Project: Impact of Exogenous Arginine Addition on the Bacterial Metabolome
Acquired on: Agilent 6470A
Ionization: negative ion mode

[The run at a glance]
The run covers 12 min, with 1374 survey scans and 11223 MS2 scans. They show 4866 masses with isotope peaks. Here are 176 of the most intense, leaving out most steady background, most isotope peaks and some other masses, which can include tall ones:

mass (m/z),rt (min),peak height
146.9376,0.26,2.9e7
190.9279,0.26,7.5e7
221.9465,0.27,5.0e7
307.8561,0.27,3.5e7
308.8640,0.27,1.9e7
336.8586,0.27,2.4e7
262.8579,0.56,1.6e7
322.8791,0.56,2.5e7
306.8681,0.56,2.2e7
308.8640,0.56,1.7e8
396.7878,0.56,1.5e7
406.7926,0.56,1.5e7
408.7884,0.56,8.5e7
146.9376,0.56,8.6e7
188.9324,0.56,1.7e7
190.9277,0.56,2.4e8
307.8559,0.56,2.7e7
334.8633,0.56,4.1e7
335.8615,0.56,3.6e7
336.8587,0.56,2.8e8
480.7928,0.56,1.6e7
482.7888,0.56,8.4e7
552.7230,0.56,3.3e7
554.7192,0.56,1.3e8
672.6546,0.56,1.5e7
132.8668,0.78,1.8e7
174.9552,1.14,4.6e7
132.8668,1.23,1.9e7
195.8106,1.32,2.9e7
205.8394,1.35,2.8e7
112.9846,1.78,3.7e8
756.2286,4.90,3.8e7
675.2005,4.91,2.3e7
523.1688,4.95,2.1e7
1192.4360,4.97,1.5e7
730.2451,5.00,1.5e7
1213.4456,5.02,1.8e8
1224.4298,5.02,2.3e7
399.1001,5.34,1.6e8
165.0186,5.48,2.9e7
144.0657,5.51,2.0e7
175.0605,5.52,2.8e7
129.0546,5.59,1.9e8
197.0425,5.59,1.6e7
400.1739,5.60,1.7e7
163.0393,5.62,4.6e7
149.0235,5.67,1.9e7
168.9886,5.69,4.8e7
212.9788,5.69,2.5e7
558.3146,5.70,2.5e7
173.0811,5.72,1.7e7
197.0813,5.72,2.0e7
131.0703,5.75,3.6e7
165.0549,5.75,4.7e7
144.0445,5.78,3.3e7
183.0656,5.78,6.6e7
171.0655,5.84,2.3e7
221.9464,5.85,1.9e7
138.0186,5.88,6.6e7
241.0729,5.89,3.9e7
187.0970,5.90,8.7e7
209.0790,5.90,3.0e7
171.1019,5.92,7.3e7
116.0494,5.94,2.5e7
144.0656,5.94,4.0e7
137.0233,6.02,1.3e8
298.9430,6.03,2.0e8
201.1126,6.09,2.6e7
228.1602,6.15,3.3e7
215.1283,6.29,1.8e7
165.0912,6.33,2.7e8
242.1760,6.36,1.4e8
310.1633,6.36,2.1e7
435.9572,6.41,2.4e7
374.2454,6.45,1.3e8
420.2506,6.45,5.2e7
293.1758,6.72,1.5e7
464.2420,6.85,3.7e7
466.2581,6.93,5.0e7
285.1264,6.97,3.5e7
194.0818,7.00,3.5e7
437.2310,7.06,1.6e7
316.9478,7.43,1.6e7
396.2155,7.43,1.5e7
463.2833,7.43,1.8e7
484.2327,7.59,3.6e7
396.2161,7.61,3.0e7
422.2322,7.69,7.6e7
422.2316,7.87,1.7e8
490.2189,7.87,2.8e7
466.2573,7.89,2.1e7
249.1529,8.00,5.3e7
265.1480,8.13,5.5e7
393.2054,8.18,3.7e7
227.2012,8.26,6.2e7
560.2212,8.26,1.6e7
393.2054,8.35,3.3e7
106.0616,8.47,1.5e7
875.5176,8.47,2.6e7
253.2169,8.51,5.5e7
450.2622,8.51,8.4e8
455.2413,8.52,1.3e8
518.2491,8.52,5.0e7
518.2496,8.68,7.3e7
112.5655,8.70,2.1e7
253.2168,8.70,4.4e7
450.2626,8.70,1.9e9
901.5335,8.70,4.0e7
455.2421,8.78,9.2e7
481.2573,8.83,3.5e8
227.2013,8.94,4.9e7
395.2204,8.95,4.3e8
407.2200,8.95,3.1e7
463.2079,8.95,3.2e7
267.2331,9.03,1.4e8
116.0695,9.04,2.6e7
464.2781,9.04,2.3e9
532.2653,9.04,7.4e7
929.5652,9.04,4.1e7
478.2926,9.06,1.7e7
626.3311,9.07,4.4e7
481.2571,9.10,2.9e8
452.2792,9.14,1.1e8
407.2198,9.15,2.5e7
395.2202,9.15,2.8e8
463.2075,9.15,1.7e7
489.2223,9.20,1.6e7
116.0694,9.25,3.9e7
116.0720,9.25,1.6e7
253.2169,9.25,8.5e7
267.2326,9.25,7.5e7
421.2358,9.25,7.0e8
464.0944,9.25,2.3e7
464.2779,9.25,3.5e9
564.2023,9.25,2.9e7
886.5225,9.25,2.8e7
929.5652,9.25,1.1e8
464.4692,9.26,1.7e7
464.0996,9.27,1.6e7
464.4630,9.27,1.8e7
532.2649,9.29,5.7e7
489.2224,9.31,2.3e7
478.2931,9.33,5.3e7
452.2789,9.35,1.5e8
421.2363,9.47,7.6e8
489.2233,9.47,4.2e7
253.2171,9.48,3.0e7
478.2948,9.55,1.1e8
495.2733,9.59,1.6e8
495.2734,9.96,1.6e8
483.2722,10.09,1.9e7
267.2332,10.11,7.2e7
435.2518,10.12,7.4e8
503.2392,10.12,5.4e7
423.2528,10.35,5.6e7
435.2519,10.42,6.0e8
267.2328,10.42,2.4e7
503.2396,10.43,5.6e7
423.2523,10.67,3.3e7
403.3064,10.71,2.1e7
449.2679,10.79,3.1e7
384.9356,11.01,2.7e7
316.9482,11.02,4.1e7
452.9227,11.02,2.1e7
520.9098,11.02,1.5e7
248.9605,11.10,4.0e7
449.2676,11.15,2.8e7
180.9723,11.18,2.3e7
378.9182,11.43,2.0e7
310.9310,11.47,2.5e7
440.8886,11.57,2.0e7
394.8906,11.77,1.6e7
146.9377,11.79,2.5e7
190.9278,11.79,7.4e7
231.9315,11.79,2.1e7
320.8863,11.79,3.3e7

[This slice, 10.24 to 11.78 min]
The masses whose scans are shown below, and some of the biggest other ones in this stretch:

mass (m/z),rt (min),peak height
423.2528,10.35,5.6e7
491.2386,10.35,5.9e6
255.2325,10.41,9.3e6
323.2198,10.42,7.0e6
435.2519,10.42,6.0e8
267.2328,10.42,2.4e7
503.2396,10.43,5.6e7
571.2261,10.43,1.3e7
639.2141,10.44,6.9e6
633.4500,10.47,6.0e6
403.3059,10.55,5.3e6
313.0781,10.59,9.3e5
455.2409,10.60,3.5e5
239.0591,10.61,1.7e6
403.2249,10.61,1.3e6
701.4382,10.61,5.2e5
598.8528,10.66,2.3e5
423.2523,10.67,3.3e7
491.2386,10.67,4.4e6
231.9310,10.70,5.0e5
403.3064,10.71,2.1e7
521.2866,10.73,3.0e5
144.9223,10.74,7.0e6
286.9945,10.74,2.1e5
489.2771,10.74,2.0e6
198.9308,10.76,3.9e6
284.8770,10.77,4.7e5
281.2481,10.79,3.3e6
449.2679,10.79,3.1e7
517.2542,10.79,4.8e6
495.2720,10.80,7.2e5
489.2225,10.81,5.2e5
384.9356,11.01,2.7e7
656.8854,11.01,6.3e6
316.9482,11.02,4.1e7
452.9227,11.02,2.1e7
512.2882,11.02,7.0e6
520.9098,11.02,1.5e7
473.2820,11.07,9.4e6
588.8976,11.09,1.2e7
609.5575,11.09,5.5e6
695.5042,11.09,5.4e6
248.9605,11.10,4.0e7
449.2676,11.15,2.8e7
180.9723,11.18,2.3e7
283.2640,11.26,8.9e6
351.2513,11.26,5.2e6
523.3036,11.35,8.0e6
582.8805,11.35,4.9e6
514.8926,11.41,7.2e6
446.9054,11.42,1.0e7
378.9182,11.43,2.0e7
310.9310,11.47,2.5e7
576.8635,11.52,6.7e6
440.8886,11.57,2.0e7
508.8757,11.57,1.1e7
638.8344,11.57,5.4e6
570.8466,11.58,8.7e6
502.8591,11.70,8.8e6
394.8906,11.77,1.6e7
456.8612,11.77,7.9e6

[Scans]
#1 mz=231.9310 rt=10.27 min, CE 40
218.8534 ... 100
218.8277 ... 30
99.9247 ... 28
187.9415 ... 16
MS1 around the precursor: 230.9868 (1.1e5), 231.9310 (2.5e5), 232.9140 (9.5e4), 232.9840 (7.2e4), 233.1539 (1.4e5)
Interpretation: Likely inorganic or metal-containing ion.

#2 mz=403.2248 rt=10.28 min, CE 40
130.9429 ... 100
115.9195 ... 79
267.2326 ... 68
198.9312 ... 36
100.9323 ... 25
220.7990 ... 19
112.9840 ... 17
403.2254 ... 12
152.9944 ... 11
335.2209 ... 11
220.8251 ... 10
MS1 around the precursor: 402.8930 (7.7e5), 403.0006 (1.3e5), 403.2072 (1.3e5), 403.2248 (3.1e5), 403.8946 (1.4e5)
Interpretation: Ion formula probably C20H36O6P-. Much of the strong signal is not assigned to this ion. The spectrum may be mixed.

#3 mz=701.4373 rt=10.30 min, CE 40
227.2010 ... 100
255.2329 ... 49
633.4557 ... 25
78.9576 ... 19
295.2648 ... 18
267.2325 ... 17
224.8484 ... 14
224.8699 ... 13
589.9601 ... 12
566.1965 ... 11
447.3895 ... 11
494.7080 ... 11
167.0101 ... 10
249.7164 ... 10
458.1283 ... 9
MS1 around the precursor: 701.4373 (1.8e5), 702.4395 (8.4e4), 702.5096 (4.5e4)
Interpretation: Formula candidates: C37H66O10P- 0.72. If right, neutral C37H67O10P, [M-H]-. Assuming C37H66O10P-: fragment formulas: 447.3895 C26H56O3P-, 295.2648 C19H35O2-, 267.2325 C17H31O2-, 255.2329 C16H31O2-, 227.2010 C14H27O2-, 167.0101 C4H8O5P-, 78.9576 O3P-.

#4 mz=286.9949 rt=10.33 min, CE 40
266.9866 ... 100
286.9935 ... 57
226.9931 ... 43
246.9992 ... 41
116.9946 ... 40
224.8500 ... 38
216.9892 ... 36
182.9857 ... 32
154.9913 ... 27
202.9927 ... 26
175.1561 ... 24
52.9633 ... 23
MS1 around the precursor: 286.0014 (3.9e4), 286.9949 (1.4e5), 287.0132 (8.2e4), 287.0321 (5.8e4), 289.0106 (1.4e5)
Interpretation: Neutral losses: HF to 266.9866. Formula candidates: C10H5F2N2O4S- 0.53. Assuming C10H5F2N2O4S-: assigned ions: 216.9892 C7H3F2N2O2S-, 116.9946 C2HN2O4-.

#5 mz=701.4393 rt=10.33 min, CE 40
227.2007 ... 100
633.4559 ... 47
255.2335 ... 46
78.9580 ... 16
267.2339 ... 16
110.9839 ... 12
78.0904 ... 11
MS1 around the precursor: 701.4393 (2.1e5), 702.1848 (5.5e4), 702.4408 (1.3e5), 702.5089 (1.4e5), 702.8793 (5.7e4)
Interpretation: Formula candidates: C37H66O10P- 0.51. If right, neutral C37H67O10P, [M-H]-. Assuming C37H66O10P-: peaks explained: 267.2339 C17H31O2-, 255.2335 C16H31O2-, 227.2007 C14H27O2-, 110.9839 CH4O4P-, 78.9580 O3P-.

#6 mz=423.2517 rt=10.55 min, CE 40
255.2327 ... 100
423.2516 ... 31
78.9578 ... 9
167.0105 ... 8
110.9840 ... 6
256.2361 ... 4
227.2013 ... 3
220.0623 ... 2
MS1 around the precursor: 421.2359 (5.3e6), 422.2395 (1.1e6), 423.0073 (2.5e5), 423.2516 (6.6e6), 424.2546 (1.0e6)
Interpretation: [M-H]- of C20H41O7P; a weak lead is CCCCCCCCCCCCCCCC(=O)OCC(O)COP(=O)(O)OC or something close to it. Class: Glycerophospholipids.
Peaks:
423.2516 C20H40O7P- precursor
255.2327 C16H31O2-
167.0105 C4H8O5P-
110.9840 CH4O4P-
78.9578 O3P-

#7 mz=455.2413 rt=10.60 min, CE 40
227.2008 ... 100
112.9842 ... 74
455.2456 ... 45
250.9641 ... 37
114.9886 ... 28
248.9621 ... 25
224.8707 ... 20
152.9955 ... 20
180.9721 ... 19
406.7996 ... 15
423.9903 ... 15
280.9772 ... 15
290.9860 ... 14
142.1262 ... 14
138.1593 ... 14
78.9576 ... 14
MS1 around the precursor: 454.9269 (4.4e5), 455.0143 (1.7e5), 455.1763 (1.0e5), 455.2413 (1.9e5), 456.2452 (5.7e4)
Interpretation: Ion formula C20H40O9P-; adduct and structure open. A better scan would help confirm this. Much of the strong signal is not assigned to this ion. The spectrum may be mixed.

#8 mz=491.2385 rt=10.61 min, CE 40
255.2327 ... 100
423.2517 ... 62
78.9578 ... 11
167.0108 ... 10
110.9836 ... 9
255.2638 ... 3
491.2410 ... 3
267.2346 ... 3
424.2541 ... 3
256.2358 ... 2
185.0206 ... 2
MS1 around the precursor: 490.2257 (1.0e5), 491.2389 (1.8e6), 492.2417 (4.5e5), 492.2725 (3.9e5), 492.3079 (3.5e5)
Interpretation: Appears at about the same time as scan 6, and the two masses fit one molecule, C20H41O7P, as [M-H]- there and [M-H+HCOONa]- here. The ion is then C21H41NaO9P-.
Peaks:
491.2410 C21H41NaO9P- precursor
423.2517 C20H40O7P- (CHNaO2 lost)
255.2327 C16H31O2-
78.9578 O3P-

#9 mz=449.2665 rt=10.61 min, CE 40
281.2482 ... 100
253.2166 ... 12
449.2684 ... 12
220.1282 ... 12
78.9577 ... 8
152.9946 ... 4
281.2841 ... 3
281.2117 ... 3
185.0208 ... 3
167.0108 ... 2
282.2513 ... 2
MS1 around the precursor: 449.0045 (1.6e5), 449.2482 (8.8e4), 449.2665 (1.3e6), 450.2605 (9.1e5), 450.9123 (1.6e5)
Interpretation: [M-H]- of C22H43O7P; a weak lead is CCCCCCCCC=CCCCCCCCC(=O)OCC(O)COP(=O)(O)OC or something close to it. Class: Glycerophospholipids.
Possible structures for C22H43O7P [M-H]- (probability):
CCCCCCCCC=CCCCCCCCC(=O)OCC(O)COP(=O)(O)OC (32%)
(2-methoxy-3-phosphonooxypropyl) (Z)-octadec-9-enoate, CCCCCCCCC=CCCCCCCCC(=O)OCC(COP(=O)(O)O)OC (7%)
CCCCCCCCC=CCCCCCCCC(=O)OC(CO)COP(=O)(O)OC (5%)
other (56%)
Peaks:
449.2684 C22H42O7P- precursor
281.2482 C18H33O2-
253.2166 C16H29O2-
152.9946 C3H6O5P-
78.9577 O3P-

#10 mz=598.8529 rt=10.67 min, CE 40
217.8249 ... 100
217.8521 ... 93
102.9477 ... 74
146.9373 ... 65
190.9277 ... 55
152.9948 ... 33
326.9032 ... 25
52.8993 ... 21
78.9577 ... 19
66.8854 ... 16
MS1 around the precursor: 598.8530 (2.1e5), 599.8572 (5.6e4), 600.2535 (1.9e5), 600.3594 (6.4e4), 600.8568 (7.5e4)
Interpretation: Likely inorganic or metal-containing ion.

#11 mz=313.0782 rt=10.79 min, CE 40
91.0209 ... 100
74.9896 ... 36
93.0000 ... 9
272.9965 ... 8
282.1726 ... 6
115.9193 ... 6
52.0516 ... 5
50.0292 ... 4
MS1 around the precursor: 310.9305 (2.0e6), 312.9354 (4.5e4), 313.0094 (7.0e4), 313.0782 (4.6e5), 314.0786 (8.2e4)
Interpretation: Formula candidates: C14H12F3N2O3- 0.22.

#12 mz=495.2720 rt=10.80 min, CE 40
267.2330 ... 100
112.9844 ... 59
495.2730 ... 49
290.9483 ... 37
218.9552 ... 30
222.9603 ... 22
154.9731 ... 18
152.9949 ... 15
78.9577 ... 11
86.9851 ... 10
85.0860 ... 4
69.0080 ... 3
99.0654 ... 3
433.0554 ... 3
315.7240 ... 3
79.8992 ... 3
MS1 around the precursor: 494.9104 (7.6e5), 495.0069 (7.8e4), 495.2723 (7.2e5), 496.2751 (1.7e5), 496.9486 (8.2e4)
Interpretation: Ion formula C23H44O9P-; adduct and structure open. The spectrum may be mixed.

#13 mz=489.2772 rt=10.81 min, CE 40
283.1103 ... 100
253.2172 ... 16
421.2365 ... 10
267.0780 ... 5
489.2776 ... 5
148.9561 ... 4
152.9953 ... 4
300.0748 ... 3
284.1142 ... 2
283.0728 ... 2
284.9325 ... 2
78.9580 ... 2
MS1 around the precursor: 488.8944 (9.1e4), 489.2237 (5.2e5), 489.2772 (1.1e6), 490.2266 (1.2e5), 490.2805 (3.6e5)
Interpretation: Likely formula C28H43O5P ([M-H]-, ion C28H42O5P-). A better scan would help confirm this.
Peaks:
489.2776 C28H42O5P- precursor
283.1103 C14H20O4P-
253.2172 C16H29O2-

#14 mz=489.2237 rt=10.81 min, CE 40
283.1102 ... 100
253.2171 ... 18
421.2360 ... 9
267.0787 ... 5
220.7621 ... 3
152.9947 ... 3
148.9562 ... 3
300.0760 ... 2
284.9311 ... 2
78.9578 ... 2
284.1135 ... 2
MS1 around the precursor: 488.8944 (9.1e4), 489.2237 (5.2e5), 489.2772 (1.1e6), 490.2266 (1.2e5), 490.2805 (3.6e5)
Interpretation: Ion formula probably C21H39NaO9P-. This ion alone may not settle the call. The spectrum may be mixed.

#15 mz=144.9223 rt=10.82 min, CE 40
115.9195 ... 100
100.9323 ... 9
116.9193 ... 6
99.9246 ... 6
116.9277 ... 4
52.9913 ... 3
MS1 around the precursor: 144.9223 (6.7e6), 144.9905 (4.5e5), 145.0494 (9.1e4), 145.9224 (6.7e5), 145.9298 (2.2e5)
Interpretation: Likely iron adduct ion: FeC2HO4-.

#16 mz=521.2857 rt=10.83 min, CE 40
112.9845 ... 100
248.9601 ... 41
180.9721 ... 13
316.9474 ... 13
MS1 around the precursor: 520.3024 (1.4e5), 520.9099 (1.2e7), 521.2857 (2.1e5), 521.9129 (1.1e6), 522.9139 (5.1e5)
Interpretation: Ion formula probably C25H46O9P-. Much of the strong signal is not assigned to this ion. The spectrum may be mixed.

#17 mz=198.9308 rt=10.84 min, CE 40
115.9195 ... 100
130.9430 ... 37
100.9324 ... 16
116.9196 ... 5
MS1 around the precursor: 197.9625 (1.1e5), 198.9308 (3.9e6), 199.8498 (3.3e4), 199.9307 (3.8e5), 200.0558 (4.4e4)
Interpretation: Likely inorganic or metal-containing ion.

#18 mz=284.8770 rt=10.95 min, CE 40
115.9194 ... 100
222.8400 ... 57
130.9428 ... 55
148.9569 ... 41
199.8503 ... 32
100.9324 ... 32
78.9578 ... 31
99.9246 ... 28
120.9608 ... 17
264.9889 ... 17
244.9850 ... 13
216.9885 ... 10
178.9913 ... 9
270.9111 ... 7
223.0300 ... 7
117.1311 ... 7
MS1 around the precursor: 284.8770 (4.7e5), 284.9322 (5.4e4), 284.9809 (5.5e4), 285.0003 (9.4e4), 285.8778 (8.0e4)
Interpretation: Likely inorganic or metal-containing ion.

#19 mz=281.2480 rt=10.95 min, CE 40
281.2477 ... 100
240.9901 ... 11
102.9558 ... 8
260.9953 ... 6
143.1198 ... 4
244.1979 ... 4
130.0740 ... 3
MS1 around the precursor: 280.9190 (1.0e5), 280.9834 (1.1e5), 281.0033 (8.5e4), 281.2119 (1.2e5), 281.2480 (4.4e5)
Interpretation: This mass peaks at the same time as that of scan 9, whose fragments include this mass, so it may be a piece formed before the scan. Going by this scan only: Ion formula probably C18H33O2-. May be an in-source fragment. The spectrum may be mixed.

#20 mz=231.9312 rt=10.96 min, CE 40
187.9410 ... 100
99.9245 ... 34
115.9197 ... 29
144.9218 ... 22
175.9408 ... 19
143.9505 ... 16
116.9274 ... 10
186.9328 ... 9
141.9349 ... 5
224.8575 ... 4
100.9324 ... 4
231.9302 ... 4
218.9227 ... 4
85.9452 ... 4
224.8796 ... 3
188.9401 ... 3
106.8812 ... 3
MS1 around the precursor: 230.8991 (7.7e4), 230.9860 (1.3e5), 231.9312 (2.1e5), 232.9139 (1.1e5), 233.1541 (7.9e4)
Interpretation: Likely inorganic or metal-containing ion.

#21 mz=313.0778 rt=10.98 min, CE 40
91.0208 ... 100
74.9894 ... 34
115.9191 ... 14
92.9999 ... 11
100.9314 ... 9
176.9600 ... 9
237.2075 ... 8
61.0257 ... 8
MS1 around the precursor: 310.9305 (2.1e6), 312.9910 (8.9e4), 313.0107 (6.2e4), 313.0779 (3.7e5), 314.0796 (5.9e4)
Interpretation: Formula candidates: C11H21O6S2- 0.17.

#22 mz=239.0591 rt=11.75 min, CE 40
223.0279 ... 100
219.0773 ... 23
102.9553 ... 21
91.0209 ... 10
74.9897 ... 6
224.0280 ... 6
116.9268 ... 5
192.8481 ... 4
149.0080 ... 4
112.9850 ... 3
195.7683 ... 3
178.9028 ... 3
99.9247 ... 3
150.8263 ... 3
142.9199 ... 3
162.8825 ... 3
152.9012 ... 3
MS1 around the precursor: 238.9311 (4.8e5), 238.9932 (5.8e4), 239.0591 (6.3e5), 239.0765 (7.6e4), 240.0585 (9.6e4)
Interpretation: Formula candidates: C8H15O6S- 0.15.

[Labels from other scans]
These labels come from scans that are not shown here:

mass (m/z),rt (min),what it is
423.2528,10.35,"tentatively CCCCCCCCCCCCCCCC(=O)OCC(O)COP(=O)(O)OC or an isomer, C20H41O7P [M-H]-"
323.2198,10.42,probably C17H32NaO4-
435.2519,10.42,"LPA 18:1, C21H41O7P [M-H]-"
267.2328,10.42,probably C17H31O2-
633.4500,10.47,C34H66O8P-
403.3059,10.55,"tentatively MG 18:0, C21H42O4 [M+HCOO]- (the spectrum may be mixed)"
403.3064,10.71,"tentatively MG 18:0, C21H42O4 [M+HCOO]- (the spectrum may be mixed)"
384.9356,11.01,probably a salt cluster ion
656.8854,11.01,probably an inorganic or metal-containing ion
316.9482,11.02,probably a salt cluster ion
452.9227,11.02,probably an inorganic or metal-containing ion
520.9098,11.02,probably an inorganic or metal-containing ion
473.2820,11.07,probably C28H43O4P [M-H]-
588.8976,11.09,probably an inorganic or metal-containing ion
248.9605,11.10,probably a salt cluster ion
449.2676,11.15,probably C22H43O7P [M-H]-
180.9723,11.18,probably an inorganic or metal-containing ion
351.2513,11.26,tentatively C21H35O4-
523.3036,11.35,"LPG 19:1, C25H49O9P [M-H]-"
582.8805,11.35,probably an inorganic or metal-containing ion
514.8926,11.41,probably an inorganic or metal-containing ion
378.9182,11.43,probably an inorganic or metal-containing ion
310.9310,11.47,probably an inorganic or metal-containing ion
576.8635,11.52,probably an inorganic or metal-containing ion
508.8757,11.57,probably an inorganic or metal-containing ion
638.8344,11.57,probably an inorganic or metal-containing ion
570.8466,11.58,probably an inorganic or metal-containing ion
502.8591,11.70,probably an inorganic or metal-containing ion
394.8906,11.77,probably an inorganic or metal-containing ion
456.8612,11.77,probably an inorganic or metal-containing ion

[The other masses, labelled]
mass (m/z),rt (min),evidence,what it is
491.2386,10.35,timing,probably [M-H+HCOONa]- of the molecule that gives 423.2528 (tentatively CCCCCCCCCCCCCCCC(=O)OCC(O)COP(=O)(O)OC or an isomer)
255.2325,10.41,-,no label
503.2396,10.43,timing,probably [M-H+HCOONa]- of the molecule that gives 435.2519 (LPA 18:1)
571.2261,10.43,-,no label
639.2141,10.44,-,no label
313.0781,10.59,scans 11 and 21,no label
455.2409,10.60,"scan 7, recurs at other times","probably C20H40O9P- (the spectrum may be mixed) (perhaps background, or a peak's tail)"
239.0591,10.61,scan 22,no label
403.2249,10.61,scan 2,tentatively C20H36O6P- (the spectrum may be mixed)
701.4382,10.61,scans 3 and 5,no label
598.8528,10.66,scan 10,probably an inorganic or metal-containing ion
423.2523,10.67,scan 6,"tentatively CCCCCCCCCCCCCCCC(=O)OCC(O)COP(=O)(O)OC or an isomer, C20H41O7P [M-H]-"
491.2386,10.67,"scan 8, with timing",probably [M-H+HCOONa]- of the molecule that gives 423.2523 (tentatively CCCCCCCCCCCCCCCC(=O)OCC(O)COP(=O)(O)OC or an isomer)
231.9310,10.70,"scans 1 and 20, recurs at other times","probably an inorganic or metal-containing ion (perhaps background, or a peak's tail)"
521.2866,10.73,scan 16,tentatively C25H46O9P- (the spectrum may be mixed)
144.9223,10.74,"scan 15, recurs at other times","probably an iron adduct ion (perhaps background, or a peak's tail)"
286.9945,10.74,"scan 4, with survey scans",probably an isotope peak of 284.9975
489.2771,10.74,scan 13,probably C28H43O5P [M-H]-
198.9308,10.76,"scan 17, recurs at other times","probably an inorganic or metal-containing ion (perhaps background, or a peak's tail)"
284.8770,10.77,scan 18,probably an inorganic or metal-containing ion
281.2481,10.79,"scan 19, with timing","C18H33O2-, probably an in-source fragment of the molecule that gives 449.2679 (tentatively CCCCCCCCC=CCCCCCCCC(=O)OCC(O)COP(=O)(O)OC or an isomer)"
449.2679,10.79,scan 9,"tentatively CCCCCCCCC=CCCCCCCCC(=O)OCC(O)COP(=O)(O)OC or an isomer, C22H43O7P [M-H]-"
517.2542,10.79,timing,probably [M-H+HCOONa]- of the molecule that gives 449.2679 (tentatively CCCCCCCCC=CCCCCCCCC(=O)OCC(O)COP(=O)(O)OC or an isomer)
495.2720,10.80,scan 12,probably C23H44O9P- (the spectrum may be mixed)
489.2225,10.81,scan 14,tentatively C21H39NaO9P- (the spectrum may be mixed)
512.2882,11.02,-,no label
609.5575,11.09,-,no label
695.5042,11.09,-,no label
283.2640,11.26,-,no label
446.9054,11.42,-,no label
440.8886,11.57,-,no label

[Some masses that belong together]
- At 10.35 min, 2 masses probably come from one molecule, tentatively CCCCCCCCCCCCCCCC(=O)OCC(O)COP(=O)(O)OC or an isomer (C20H41O7P): 423.2528 [M-H]- and 491.2386 [M-H+HCOONa]-.
- At 10.42 min, 2 masses probably come from one molecule, LPA 18:1 (C21H41O7P): 435.2519 [M-H]- and 503.2396 [M-H+HCOONa]-.
- At 10.67 min, 2 masses probably come from one molecule, tentatively CCCCCCCCCCCCCCCC(=O)OCC(O)COP(=O)(O)OC or an isomer (C20H41O7P): 423.2523 [M-H]- and 491.2386 [M-H+HCOONa]-.
- At 10.79 min, 3 masses probably come from one molecule, tentatively CCCCCCCCC=CCCCCCCCC(=O)OCC(O)COP(=O)(O)OC or an isomer (C22H43O7P): 449.2679 [M-H]-, 517.2542 [M-H+HCOONa]- and 281.2481 fragment.